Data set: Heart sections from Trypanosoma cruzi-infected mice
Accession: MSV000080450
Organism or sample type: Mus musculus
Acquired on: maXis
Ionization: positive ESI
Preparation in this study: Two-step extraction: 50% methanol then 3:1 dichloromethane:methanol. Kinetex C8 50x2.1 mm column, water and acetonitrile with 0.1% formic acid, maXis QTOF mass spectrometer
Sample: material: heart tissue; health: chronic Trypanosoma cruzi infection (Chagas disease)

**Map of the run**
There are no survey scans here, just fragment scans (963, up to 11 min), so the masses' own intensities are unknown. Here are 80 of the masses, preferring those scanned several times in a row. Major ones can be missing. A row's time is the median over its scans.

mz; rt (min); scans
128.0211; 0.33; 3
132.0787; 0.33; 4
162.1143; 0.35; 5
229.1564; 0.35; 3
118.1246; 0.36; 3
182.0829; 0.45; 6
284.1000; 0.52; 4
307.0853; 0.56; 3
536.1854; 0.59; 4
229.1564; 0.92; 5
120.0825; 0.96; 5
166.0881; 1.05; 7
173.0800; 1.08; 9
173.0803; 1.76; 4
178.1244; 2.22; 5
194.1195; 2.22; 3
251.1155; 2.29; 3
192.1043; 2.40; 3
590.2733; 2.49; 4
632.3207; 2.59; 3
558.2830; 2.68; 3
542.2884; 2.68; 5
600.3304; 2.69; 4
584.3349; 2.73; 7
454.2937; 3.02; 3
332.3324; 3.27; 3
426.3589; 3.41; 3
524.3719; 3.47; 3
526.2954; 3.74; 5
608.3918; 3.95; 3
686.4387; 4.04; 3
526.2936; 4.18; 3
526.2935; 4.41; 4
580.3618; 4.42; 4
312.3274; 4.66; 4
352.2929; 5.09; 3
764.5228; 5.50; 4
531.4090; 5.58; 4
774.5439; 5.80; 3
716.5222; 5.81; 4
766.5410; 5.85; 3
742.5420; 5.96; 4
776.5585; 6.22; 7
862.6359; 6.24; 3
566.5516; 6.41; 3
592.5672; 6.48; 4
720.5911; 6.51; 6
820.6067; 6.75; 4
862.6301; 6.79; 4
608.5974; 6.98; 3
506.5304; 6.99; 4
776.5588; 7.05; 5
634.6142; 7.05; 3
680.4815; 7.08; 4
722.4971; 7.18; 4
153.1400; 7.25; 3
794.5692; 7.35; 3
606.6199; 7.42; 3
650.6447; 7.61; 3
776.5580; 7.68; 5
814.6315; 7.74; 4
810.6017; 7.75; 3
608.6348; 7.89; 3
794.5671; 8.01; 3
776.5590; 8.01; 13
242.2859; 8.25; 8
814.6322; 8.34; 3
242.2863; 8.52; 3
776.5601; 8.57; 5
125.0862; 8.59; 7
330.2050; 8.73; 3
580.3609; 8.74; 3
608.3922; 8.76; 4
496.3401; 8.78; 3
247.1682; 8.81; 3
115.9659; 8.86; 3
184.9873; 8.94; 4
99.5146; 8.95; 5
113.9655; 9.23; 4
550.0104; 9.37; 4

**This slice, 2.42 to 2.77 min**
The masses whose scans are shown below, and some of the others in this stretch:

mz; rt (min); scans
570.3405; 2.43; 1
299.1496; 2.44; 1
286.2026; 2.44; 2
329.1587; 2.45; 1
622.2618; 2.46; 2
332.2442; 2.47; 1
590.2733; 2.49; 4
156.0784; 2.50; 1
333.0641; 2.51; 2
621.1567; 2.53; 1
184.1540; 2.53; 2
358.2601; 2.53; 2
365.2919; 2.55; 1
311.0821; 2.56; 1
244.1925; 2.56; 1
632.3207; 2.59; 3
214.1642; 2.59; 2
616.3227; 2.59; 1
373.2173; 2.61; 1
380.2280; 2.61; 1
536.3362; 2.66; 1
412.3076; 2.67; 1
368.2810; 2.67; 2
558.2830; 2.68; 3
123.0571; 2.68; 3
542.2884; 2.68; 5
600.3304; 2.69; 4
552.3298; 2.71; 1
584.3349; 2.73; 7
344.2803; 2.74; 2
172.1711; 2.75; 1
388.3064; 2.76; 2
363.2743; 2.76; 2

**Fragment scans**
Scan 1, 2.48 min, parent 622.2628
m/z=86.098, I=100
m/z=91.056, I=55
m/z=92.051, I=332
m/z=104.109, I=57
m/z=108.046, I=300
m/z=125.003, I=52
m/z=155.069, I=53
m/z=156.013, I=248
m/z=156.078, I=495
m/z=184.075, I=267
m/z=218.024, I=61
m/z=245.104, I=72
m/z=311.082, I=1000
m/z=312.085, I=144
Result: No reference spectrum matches. Candidate ion formulas, none certain: C34H40NO10+, score 0.11. By mass alone: 86.098 C5H12N+.

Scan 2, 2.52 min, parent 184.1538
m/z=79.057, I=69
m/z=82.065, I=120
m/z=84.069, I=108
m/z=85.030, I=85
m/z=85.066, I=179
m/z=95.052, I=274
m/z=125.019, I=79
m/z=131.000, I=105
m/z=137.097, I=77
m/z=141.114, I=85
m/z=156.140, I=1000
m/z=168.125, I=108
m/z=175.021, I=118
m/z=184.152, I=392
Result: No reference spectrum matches. No formula scored well.

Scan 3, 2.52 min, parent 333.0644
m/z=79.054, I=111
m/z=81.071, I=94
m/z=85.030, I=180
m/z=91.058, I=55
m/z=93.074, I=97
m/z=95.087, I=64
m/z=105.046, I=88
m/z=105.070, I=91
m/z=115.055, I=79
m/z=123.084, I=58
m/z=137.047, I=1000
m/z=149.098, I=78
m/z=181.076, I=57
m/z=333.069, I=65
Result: [M+Na]+ of C12H14N4O4S, probably Sulfadimethoxine, COc1cc(NS(=O)(=O)c2ccc(N)cc2)nc(OC)n1. Class: Benzene and substituted derivatives. This ion alone may not settle the call.
Peak assignments:
m/z 115.055 C9H7+
m/z 105.070 C8H9+
m/z 95.087 C7H11+
m/z 91.058 C4H11S+
m/z 85.030 C4H5O2+
m/z 81.071 C6H9+
m/z 79.054 C6H7+

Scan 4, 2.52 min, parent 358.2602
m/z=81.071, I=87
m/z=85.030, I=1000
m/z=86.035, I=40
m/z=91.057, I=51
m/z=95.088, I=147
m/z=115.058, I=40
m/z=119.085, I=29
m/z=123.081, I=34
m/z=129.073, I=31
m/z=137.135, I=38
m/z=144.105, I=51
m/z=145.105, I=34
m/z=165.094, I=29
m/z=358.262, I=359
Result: The ion is C19H36NO5+. This scan alone may not settle the call. Much of the strong signal is not assigned to this ion.

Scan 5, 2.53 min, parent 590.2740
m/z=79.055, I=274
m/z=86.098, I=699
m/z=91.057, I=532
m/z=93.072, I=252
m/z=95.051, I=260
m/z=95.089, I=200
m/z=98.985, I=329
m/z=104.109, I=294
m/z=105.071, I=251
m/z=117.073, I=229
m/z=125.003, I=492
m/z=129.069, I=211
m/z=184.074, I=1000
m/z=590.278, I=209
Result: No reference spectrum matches. No formula scored well. By mass alone: 95.051 C6H7O+, 86.098 C5H12N+, 79.055 C6H7+.

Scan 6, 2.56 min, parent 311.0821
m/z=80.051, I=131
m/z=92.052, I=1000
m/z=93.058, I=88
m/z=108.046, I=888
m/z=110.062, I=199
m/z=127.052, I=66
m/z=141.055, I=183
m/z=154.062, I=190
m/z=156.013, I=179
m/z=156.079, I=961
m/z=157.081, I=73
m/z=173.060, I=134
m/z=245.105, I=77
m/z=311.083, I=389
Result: Appears at about the same time as scan 3, and the two masses fit one molecule, C12H14N4O4S, as [M+Na]+ there and [M+H]+ here. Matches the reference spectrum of Sulfadimethoxine. Formula C12H14N4O4S, ion [M+H]+, structure COc1cc(NS(=O)(=O)c2ccc(N)cc2)nc(OC)n1.
Peak assignments:
m/z 311.083 precursor
m/z 245.105 C12H13N4O2+ (H2O2S lost)
m/z 156.013 C6H6NO2S+ from *S(=O)(=O)c1ccc(N)cc1
m/z 154.062 C6H8N3O2+ from *Nc1cc(OC)nc(OC)n1
m/z 141.055 C7H9O3+
m/z 92.052 C3H10NS+
m/z 80.051 C5H6N+

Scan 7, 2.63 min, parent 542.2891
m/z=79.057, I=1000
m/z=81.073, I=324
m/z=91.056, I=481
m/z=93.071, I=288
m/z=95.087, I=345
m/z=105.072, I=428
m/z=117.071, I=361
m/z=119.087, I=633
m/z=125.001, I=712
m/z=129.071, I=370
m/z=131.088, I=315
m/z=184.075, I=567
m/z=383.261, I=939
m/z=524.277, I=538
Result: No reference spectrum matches. No formula scored well. Neutral losses: H2O to 524.277. By mass alone: 129.071 C10H9+, 95.087 C7H11+, 93.071 C7H9+.

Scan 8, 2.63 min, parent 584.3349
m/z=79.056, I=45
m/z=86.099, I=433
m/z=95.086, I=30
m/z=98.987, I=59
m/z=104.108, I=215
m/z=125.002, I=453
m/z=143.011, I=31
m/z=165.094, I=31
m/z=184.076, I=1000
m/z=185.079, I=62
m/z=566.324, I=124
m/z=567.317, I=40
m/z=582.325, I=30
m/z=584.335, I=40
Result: Tentatively the lipid LPC 22:6;O (C30H50NO8P, [M+H]+).
Peak assignments:
m/z 584.335 precursor
m/z 566.324 C30H49NO7P+ (H2O lost)
m/z 184.076 C12H10NO+
m/z 104.108 C5H14NO+

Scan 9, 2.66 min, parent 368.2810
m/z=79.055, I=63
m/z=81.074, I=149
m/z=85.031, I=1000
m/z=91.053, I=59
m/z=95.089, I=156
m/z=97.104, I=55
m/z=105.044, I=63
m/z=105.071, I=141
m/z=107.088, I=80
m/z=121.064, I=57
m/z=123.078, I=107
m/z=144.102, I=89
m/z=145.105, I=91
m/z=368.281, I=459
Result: The ion is C21H38NO4+. This scan alone may not settle the call. Much of the strong signal is not assigned to this ion.

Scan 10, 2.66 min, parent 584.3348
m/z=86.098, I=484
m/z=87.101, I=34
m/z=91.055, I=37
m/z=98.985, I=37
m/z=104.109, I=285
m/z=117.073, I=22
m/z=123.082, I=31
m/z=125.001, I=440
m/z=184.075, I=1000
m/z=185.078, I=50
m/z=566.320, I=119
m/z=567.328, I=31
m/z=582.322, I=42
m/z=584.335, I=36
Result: Tentatively the lipid LPC 22:6;O (C30H50NO8P, [M+H]+).
Peak assignments:
m/z 584.335 precursor
m/z 566.320 C30H49NO7P+ (H2O lost)
m/z 184.075 C12H10NO+

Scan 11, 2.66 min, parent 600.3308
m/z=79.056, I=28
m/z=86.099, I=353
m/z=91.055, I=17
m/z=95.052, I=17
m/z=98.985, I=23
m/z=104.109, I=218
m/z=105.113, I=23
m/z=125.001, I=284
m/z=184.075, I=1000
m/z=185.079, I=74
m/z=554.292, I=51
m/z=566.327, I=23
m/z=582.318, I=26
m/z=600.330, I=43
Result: Likely formula C30H50NO9P ([M+H]+, ion C30H51NO9P+).
Peak assignments:
m/z 600.330 precursor
m/z 554.292 C28H45NO8P+ (C2H6O lost)

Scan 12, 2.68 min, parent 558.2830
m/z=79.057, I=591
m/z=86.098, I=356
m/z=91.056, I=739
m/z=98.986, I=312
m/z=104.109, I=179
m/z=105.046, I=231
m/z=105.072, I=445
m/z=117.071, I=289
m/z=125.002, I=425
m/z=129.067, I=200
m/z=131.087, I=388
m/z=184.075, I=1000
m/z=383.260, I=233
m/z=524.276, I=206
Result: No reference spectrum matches. No formula scored well. By mass alone: 86.098 C5H12N+.

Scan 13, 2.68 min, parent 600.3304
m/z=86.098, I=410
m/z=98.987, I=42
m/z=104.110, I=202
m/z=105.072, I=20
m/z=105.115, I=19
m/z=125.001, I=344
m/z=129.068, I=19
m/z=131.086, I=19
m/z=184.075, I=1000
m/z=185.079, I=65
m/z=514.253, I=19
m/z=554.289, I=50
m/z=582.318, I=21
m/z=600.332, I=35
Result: Likely formula C30H50NO9P ([M+H]+, ion C30H51NO9P+).
Peak assignments:
m/z 600.332 precursor
m/z 554.289 C28H45NO8P+ (C2H6O lost)
m/z 184.075 C12H10NO+

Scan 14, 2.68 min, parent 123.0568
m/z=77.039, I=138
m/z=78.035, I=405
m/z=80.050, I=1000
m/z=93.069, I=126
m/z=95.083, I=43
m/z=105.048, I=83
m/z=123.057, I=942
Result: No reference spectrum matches. No formula scored well. Neutral losses: CH3NO to 78.035. By mass alone: 77.039 C6H5+.

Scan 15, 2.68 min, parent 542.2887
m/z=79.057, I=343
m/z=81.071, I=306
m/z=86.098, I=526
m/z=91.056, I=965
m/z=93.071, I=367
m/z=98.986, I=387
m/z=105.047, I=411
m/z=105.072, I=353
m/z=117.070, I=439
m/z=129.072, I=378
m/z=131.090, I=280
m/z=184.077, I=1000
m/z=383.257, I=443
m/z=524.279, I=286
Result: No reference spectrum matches. No formula scored well. Neutral losses: H2O to 524.279. By mass alone: 117.070 C9H9+, 93.071 C7H9+, 86.098 C5H12N+, 81.071 C6H9+. Commonly read as 86.098 (leucine or isoleucine immonium), though other structures fit.

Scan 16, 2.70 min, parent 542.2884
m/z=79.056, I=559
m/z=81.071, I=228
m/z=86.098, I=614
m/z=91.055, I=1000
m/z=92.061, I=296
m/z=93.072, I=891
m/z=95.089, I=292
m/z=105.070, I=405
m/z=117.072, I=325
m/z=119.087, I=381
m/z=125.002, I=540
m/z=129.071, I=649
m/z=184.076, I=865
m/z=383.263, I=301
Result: Tentatively the lipid PE 22:5 (C27H44NO8P, [M+H]+).
Peak assignments:
m/z 184.076 C12H10NO+
m/z 129.071 C10H9+
m/z 119.087 C9H11+
m/z 105.070 C8H9+
m/z 91.055 C7H7+
m/z 86.098 C5H12N+
m/z 81.071 C6H9+

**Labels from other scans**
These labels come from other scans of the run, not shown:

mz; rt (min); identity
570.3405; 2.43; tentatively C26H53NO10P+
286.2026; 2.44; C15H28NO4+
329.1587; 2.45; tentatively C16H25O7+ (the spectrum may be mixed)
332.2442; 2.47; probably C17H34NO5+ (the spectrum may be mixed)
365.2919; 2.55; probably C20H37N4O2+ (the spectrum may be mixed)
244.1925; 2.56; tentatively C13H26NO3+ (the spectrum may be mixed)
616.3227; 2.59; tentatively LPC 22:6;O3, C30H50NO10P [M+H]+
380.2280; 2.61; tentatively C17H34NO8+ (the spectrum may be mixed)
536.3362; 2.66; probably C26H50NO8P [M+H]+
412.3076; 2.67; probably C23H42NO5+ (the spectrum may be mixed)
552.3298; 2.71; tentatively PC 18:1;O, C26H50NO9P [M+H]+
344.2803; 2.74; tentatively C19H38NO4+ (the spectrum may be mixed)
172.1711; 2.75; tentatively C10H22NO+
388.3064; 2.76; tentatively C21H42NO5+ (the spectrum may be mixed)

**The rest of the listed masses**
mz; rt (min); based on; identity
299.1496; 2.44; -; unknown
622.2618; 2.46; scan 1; unknown
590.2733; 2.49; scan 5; unknown
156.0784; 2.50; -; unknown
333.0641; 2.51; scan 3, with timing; probably [M+Na]+ of the molecule that gives 311.0821 (putatively Sulfadimethoxine), often an added standard
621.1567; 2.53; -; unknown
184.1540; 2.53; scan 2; unknown
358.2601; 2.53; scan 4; probably C19H36NO5+ (the spectrum may be mixed)
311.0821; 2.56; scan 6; putatively Sulfadimethoxine, C12H14N4O4S [M+H]+, often an added standard
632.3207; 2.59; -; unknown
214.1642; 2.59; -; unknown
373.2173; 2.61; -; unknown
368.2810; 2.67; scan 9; probably C21H38NO4+ (the spectrum may be mixed)
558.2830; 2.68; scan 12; unknown
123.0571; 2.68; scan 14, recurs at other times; unknown (perhaps background, or a peak's tail)
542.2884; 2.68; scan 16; tentatively PE 22:5, C27H44NO8P [M+H]+
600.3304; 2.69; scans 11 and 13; probably C30H50NO9P [M+H]+
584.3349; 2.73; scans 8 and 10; tentatively LPC 22:6;O, C30H50NO8P [M+H]+
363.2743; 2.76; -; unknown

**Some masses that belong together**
- At 2.56 min, 2 masses probably come from one molecule, putatively Sulfadimethoxine (C12H14N4O4S), often an added standard: 311.0821 [M+H]+ and 333.0641 [M+Na]+.